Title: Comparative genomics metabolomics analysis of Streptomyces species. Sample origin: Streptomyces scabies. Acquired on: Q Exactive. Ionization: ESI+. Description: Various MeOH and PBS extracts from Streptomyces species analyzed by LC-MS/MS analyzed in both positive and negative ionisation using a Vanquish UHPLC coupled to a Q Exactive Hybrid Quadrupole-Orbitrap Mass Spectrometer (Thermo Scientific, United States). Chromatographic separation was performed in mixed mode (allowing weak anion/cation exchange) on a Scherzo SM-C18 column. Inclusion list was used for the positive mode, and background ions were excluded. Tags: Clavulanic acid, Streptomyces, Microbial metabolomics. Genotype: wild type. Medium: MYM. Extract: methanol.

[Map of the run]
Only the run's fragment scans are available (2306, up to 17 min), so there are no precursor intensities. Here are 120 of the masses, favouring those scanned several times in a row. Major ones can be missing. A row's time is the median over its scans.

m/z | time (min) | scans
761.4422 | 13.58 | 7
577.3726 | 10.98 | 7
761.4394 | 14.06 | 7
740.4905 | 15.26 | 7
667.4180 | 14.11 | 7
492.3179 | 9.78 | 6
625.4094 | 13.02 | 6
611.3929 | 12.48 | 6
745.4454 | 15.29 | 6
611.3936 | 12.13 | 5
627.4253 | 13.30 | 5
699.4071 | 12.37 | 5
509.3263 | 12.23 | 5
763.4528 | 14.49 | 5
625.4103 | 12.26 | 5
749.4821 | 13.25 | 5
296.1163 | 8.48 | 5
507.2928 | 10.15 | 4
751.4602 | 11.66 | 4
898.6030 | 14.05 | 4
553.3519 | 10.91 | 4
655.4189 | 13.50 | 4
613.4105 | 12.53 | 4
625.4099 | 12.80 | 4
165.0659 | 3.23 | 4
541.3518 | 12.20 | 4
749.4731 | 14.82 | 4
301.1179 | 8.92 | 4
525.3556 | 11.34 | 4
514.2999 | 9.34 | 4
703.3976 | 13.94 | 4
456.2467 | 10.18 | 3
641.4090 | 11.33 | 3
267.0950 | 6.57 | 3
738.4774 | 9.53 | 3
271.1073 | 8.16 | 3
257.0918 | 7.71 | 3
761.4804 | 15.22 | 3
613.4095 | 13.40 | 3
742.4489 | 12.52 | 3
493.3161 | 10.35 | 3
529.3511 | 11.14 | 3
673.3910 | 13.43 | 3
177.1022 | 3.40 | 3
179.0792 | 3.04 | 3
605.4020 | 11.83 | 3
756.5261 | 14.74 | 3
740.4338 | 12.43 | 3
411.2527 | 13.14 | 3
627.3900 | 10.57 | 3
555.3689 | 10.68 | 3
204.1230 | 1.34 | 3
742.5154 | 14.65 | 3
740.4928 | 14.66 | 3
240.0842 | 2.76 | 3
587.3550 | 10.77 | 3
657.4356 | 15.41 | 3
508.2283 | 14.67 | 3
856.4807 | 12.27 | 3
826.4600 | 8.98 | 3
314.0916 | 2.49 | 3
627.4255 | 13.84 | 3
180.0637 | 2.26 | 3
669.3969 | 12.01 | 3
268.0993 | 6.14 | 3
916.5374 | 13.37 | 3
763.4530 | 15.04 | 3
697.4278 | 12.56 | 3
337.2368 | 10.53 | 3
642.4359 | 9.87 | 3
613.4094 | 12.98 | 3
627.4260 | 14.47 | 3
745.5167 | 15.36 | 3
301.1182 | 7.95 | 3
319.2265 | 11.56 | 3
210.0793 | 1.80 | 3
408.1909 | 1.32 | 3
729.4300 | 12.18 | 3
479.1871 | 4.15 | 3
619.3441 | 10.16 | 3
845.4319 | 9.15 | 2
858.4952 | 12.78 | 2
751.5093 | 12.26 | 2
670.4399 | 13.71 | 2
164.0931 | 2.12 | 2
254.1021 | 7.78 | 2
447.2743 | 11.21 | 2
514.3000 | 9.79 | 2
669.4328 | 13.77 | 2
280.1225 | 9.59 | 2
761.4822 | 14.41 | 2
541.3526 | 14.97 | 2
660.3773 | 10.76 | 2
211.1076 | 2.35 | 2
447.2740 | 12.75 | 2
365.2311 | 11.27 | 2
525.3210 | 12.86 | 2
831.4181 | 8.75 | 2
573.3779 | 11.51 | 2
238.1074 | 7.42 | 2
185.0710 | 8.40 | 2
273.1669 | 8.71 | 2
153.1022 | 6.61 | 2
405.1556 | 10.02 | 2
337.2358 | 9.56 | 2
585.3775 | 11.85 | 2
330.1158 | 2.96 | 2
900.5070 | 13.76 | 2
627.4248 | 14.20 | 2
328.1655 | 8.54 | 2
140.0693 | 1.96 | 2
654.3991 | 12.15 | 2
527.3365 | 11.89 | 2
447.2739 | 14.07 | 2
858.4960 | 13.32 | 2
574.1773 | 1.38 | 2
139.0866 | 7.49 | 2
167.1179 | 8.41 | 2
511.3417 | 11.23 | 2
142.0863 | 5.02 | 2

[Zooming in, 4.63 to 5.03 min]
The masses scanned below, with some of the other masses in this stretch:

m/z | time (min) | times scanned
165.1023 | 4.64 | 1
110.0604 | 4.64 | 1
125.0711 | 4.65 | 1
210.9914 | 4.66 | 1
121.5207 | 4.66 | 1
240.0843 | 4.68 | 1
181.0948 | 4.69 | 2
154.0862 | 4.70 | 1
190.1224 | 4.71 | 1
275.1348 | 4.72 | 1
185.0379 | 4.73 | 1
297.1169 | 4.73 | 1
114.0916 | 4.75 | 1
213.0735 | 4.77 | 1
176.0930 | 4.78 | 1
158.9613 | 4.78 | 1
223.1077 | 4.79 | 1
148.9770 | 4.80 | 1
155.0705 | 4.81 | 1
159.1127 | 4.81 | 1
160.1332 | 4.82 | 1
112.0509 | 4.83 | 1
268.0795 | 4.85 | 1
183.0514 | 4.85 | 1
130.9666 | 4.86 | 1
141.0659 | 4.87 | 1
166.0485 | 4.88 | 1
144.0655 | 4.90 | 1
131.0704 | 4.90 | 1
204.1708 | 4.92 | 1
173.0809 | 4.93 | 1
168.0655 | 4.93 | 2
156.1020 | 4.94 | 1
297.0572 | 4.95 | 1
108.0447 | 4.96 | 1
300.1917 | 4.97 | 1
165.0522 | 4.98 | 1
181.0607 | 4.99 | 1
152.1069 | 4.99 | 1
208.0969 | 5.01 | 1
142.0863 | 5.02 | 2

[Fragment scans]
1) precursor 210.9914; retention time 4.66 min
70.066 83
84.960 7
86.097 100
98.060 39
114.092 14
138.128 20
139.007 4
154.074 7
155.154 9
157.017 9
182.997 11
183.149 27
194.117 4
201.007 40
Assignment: Losses from the precursor: CO to 182.997. Formula: undetermined. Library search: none.

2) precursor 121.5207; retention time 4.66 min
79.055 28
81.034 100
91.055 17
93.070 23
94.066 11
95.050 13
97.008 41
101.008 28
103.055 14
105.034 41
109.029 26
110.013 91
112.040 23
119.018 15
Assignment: Formula: undetermined. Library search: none.

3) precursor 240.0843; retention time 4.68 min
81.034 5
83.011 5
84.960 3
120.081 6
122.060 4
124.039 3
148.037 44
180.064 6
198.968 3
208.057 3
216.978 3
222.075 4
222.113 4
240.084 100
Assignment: Composition C9H15NNaO5+; not identified further. Another ion of the same compound would help confirm this.
Assigned peaks:
81.034: C5H5O+
83.011: C2H4NaO2+
120.081: C8H10N+
122.060: C7H8NO+
124.039: C6H6NO2+
148.037: C6H7NNaO2+ loss of C3H8O3
240.084: C9H15NNaO5+ precursor

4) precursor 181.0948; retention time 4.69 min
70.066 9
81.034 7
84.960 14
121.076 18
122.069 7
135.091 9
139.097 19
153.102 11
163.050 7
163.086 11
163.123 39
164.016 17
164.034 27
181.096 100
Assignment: Best ion formula, uncertain: C7H14N2NaO2+. Another ion of the same compound would help confirm this.

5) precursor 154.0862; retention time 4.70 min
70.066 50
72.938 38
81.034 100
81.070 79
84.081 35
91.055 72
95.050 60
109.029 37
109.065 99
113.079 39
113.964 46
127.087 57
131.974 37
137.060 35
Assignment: Composition C8H12NO2+; not identified further.
Assigned peaks:
70.066: C4H8N+ loss of C4H4O2
81.034: C5H5O+ loss of C3H7NO
81.070: C6H9+ loss of C2H3NO2
84.081: C5H10N+ loss of C3H2O2
91.055: C7H7+ loss of CH5NO2
95.050: C6H7O+ loss of C2H5NO
109.029: C6H5O2+ loss of C2H7N
109.065: C7H9O+ loss of CH3NO
137.060: C8H9O2+ loss of NH3

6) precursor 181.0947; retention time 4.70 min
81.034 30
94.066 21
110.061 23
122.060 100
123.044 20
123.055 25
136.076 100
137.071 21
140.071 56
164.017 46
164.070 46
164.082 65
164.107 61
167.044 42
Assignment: Composition C7H14N2NaO2+; not identified further. Another ion of the same compound would help confirm this. Much of the strong signal is not assigned to this ion.

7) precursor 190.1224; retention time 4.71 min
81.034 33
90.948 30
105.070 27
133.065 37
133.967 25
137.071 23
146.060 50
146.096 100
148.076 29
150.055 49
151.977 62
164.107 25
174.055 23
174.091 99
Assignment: Best ion formula, uncertain: C12H16NO+.
Assigned peaks:
81.034: C5H5O+
105.070: C8H9+ loss of C4H7NO
133.065: C9H9O+ loss of C3H7N
146.060: C9H8NO+ loss of C3H8
146.096: C10H12N+ loss of C2H4O
148.076: C9H10NO+ loss of C3H6
164.107: C10H14NO+ loss of C2H2
174.091: C11H12NO+ loss of CH4

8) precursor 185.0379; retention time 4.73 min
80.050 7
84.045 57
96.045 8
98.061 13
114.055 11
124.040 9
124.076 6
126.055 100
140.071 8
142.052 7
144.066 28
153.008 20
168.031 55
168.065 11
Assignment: Likely formula C7H8N2O2S ([M+H]+, ion C7H9N2O2S+). This scan alone may not settle the call.
Assigned peaks:
80.050: C5H6N+
84.045: C4H6NO+
96.045: C5H6NO+ loss of C2H3NOS
98.061: C5H8NO+ loss of C2HNOS
114.055: C5H8NO2+ loss of C2HNS
124.040: C6H6NO2+ loss of CH3NS
126.055: C6H8NO2+ loss of CHNS

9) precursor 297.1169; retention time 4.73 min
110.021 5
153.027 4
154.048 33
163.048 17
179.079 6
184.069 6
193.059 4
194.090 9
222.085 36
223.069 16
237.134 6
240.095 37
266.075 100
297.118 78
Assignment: Best ion formula, uncertain: C10H18N4NaO5+.
Candidates for C10H18N4O5 [M+Na]+, with the chance of each:
13% CNC(=O)NCC(NC(=O)CCNC(C)=O)C(=O)O (in silico)
87% not listed
Assigned peaks:
110.021: C3H5NNaO2+
153.027: C4H6N2NaO3+
154.048: C5H9NNaO3+
163.048: C6H8N2NaO2+
179.079: C7H12N2NaO2+
184.069: C5H11N3NaO3+
193.059: C7H10N2NaO3+
194.090: C7H13N3NaO2+
222.085: C8H13N3NaO3+ loss of C2H5NO2
223.069: C8H12N2NaO4+ loss of C2H6N2O
240.095: C8H15N3NaO4+ loss of C2H3NO
266.075: C9H13N3NaO5+ loss of CH5N
297.118: C10H18N4NaO5+ precursor

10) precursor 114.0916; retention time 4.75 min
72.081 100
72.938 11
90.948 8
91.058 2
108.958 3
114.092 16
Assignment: Best ion formula, uncertain: C6H12NO+.
Candidates for C6H11NO [M+H]+, with the chance of each:
10% 1-(2,3-dimethylaziridin-1-yl)ethanone, CC(=O)N1C(C)C1C
90% not listed
Assigned peaks:
72.081: C4H10N+ loss of C2H2O
114.092: C6H12NO+ precursor

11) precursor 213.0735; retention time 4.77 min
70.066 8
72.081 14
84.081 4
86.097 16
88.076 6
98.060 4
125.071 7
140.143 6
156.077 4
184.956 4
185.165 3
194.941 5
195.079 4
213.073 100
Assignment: Fragments with one fitting formula: 156.077 C6H10N3O2+. Formula: undetermined. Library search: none.

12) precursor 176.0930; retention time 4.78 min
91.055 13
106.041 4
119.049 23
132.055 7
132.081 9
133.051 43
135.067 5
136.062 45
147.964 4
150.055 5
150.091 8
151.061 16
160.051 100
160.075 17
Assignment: Fragments with one fitting formula: 136.062 C5H6N5+, 135.067 C6H7N4+, 133.051 C6H5N4+, 132.081 C9H10N+, 132.055 C7H6N3+. Possible markers: 136.062 (protonated adenine). Formula: undetermined. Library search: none.

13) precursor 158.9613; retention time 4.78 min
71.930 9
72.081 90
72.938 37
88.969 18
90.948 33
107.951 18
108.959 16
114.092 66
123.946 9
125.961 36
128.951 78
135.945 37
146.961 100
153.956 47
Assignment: Reads as salt cluster ion.

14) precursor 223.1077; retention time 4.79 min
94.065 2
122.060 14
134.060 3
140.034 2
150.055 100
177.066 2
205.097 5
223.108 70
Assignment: Likely formula C11H14N2O3 ([M+H]+, ion C11H15N2O3+).
Assigned peaks:
122.060: C7H8NO+
150.055: C8H8NO2+ loss of C3H7NO
205.097: C11H13N2O2+ loss of H2O
223.108: C11H15N2O3+ precursor

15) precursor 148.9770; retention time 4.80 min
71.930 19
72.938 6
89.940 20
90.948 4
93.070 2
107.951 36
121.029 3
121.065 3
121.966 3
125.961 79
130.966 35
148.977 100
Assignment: Reads as iron adduct ion (FeC2H7NO3+).

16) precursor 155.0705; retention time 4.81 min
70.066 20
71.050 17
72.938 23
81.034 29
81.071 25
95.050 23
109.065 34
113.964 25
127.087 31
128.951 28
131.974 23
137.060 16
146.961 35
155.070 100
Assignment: Losses from the precursor: H2O to 137.060, CH2O2 to 109.065, C2H4O2 to 95.050, C2H2O3 to 81.071. Fragments with one fitting formula: 137.060 C8H9O2+, 109.065 C7H9O+, 95.050 C6H7O+. Formula: undetermined. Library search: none.

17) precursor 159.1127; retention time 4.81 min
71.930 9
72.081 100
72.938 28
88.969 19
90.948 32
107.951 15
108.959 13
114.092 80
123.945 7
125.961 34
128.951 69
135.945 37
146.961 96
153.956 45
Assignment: Likely formula C7H14N2O2 ([M+H]+, ion C7H15N2O2+). Much of the strong signal is not assigned to this ion.

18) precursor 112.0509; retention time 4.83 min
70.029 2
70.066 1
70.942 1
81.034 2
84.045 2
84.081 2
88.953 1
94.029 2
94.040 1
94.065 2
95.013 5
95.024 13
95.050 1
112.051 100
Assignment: Likely formula C4H5N3O ([M+H]+, ion C4H6N3O+).

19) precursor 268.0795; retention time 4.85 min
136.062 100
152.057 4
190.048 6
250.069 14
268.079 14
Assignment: Losses from the precursor: H2O to 250.069. Fragments with one fitting formula: 136.062 C5H6N5+. Possible markers: 136.062 (protonated adenine). Formula: undetermined. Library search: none.

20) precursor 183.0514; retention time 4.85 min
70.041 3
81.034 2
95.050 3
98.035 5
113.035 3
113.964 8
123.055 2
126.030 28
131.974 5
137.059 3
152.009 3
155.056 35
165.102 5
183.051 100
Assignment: Likely formula C6H6N4O3 ([M+H]+, ion C6H7N4O3+).
Candidates for C6H6N4O3 [M+H]+, with the chance of each:
44% 1-methyluric acid, Cn1c(=O)[nH]c2[nH]c(=O)[nH]c2c1=O
10% CN1C(=O)NC(=N)C(=NC=O)C1=O
46% not listed
Assigned peaks:
98.035: C3H4N3O+ loss of C3H3NO2
113.035: C4H5N2O2+ loss of C2H2N2O
126.030: C4H4N3O2+ loss of C2H3NO
155.056: C5H7N4O2+ loss of CO
183.051: C6H7N4O3+ precursor

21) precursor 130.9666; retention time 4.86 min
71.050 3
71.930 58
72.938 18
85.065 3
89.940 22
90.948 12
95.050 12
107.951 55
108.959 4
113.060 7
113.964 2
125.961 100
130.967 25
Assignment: Reads as inorganic or metal-containing ion.

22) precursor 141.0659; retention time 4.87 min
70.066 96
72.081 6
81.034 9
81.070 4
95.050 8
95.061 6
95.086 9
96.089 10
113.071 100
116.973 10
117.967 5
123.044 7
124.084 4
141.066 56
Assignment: Likely formula C6H8N2O2 ([M+H]+, ion C6H9N2O2+).
Assigned peaks:
70.066: C4H8N+ loss of C2HNO2
81.034: C5H5O+ loss of CH4N2O
95.061: C5H7N2+ loss of CH2O2
113.071: C5H9N2O+ loss of CO
141.066: C6H9N2O2+ precursor

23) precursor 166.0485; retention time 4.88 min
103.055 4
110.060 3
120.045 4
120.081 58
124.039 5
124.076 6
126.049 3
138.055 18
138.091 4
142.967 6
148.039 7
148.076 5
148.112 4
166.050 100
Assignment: Losses from the precursor: H2O to 148.039, CO to 138.055. Fragments with one fitting formula: 148.039 C8H6NO2+, 138.055 C7H8NO2+, 124.039 C6H6NO2+, 103.055 C8H7+. Formula: undetermined. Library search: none.

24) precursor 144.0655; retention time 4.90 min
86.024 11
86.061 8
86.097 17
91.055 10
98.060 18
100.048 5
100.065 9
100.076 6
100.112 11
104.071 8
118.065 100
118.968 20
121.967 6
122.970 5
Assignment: Best ion formula, uncertain: C6H10NO3+. This scan alone may not settle the call. Much of the strong signal is not assigned to this ion.

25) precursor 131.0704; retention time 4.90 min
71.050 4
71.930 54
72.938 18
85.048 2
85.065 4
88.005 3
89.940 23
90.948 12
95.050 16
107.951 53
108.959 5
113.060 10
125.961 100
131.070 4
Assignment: Reads as inorganic or metal-containing ion.

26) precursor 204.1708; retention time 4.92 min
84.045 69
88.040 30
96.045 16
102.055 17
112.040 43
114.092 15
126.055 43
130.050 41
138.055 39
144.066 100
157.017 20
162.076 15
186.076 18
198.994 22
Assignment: Fragments with one fitting formula: 114.092 C6H12NO+, 102.055 C4H8NO2+, 88.040 C3H6NO2+. Formula: undetermined. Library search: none.

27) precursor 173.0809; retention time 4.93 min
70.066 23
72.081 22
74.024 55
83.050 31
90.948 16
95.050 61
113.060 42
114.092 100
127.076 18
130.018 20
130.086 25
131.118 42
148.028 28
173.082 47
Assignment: Losses from the precursor: CH2O2 to 127.076, C2H4O2 to 113.060. Fragments with one fitting formula: 127.076 C7H11O2+, 113.060 C6H9O2+, 95.050 C6H7O+, 83.050 C5H7O+. Formula: undetermined. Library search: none.

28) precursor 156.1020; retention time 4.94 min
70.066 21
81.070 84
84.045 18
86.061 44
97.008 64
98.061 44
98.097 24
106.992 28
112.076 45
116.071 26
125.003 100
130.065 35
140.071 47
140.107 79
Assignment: Likely formula C8H13NO2 ([M+H]+, ion C8H14NO2+).
Assigned peaks:
70.066: C4H8N+ loss of C4H6O2
81.070: C6H9+ loss of C2H5NO2
84.045: C4H6NO+ loss of C4H8O
86.061: C4H8NO+ loss of C4H6O
98.061: C5H8NO+ loss of C3H6O
98.097: C6H12N+ loss of C2H2O2
112.076: C6H10NO+ loss of C2H4O
116.071: C5H10NO2+ loss of C3H4
140.071: C7H10NO2+ loss of CH4

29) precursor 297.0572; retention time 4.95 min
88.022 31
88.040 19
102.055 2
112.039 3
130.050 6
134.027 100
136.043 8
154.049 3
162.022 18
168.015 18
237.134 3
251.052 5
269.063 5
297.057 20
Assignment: Likely formula C9H16N2O5S2 ([M+H]+, ion C9H17N2O5S2+). Likely class: Carboxylic acids and derivatives.
Candidates for C9H16N2O5S2 [M+H]+, with the chance of each:
15% CNC(CSSCC(C(=O)O)N(C)C=O)C(=O)O (in silico)
85% not listed
Assigned peaks:
88.022: C3H6NS+
88.040: C3H6NO2+
130.050: C5H8NO3+
134.027: C4H8NO2S+
136.043: C4H10NO2S+
162.022: C5H8NO3S+
168.015: C4H10NO2S2+
251.052: C8H15N2O3S2+ loss of CH2O2
269.063: C8H17N2O4S2+ loss of CO
297.057: C9H17N2O5S2+ precursor

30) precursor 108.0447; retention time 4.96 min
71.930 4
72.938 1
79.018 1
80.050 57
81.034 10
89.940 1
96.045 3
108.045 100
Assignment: Composition C6H6NO+; not identified further.
Assigned peaks:
80.050: C5H6N+ loss of CO
81.034: C5H5O+ loss of HCN
108.045: C6H6NO+ precursor

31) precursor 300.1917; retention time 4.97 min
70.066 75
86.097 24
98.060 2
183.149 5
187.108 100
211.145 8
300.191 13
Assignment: Likely formula C14H25N3O4 ([M+H]+, ion C14H26N3O4+). Likely class: Carboxylic acids and derivatives.
Candidates for C14H25N3O4 [M+H]+, with the chance of each:
16% Ile-Pro-Ala, CCC(C)C(N)C(=O)N1CCCC1C(=O)NC(C)C(=O)O
11% Leu-Pro-Ala, CC(C)CC(N)C(=O)N1CCCC1C(=O)NC(C)C(=O)O
73% not listed
Assigned peaks:
70.066: C4H8N+
86.097: C5H12N+
183.149: C10H19N2O+
187.108: C8H15N2O3+
211.145: C11H19N2O2+ loss of C3H7NO2
300.191: C14H26N3O4+ precursor

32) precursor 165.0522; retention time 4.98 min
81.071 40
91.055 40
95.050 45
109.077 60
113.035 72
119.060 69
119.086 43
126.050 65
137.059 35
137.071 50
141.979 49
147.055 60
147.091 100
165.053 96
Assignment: Fragments with one fitting formula: 119.060 C7H7N2+, 113.035 C4H5N2O2+, 95.050 C6H7O+. Formula: undetermined. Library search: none.

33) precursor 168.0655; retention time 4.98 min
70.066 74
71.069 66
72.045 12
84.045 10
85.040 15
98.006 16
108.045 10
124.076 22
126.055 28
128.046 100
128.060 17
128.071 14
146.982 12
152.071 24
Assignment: Composition C8H10NO3+; not identified further.

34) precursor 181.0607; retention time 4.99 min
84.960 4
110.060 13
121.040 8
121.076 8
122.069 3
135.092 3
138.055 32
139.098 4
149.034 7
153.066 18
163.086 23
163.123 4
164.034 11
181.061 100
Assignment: Composition C8H9N2O3+; not identified further.
Assigned peaks:
110.060: C6H8NO+ loss of C2HNO2
121.040: C6H5N2O+ loss of C2H4O2
138.055: C7H8NO2+ loss of HNCO
149.034: C7H5N2O2+ loss of CH4O
153.066: C7H9N2O2+ loss of CO
164.034: C8H6NO3+ loss of NH3
181.061: C8H9N2O3+ precursor

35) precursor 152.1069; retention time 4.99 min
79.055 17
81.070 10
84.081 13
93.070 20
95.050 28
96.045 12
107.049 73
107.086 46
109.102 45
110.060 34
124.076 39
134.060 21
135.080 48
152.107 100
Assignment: Composition C9H14NO+; not identified further.
Assigned peaks:
79.055: C6H7+ loss of C3H7NO
81.070: C6H9+ loss of C3H5NO
84.081: C5H10N+ loss of C4H4O
93.070: C7H9+ loss of C2H5NO
95.050: C6H7O+ loss of C3H7N
96.045: C5H6NO+ loss of C4H8
107.049: C7H7O+ loss of C2H7N
107.086: C8H11+ loss of CH3NO
109.102: C8H13+ loss of HNCO
110.060: C6H8NO+ loss of C3H6
124.076: C7H10NO+ loss of C2H4
135.080: C9H11O+ loss of NH3
152.107: C9H14NO+ precursor

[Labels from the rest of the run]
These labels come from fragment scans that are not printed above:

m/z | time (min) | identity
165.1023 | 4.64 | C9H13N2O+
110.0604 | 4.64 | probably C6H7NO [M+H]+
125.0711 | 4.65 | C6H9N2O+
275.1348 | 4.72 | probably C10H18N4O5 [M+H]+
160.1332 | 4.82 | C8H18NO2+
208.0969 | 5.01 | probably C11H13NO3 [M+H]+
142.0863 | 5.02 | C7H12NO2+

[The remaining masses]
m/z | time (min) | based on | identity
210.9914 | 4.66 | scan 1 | unknown
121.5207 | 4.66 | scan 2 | unknown
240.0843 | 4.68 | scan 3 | probably C9H15NNaO5+
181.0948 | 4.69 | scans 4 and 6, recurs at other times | tentatively C7H14N2NaO2+ (perhaps background, or a peak's tail)
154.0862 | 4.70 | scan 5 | C8H12NO2+
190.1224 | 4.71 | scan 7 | tentatively C12H16NO+
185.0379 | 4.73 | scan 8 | probably C7H8N2O2S [M+H]+
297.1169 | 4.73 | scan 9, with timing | probably [M+Na]+ of the molecule that gives 275.1348 (C10H18N4O5)
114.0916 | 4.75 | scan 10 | tentatively C6H12NO+
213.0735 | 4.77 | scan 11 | unknown
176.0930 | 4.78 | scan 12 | unknown
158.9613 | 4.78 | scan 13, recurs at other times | probably a salt cluster ion (perhaps background, or a peak's tail)
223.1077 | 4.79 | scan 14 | probably C11H14N2O3 [M+H]+
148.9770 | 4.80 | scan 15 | probably an iron adduct ion
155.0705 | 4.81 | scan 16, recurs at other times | unknown (perhaps background, or a peak's tail)
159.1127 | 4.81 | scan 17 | probably C7H14N2O2 [M+H]+ (the spectrum may be mixed)
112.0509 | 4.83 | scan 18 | probably C4H5N3O [M+H]+
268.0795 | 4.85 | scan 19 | unknown
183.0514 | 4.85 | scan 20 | probably C6H6N4O3 [M+H]+
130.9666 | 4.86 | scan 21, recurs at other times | probably an inorganic or metal-containing ion (perhaps background, or a peak's tail)
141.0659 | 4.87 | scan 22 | probably C6H8N2O2 [M+H]+
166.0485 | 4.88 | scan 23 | unknown
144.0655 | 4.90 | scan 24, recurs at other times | tentatively C6H10NO3+ (the spectrum may be mixed) (perhaps background, or a peak's tail)
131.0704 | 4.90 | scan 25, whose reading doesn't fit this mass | unknown
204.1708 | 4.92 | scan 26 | unknown
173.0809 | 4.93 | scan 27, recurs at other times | unknown (perhaps background, or a peak's tail)
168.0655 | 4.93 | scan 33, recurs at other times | probably C8H10NO3+ (perhaps background, or a peak's tail)
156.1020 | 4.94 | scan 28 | probably C8H13NO2 [M+H]+
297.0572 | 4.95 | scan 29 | probably C9H16N2O5S2 [M+H]+
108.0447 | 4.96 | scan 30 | C6H6NO+
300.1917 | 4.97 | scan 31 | probably C14H25N3O4 [M+H]+
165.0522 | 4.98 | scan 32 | unknown
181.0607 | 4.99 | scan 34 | C8H9N2O3+
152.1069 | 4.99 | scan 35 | C9H14NO+

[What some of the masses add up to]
- At 4.72 min, 2 masses probably come from one molecule, C10H18N4O5: 275.1348 [M+H]+ and 297.1169 [M+Na]+.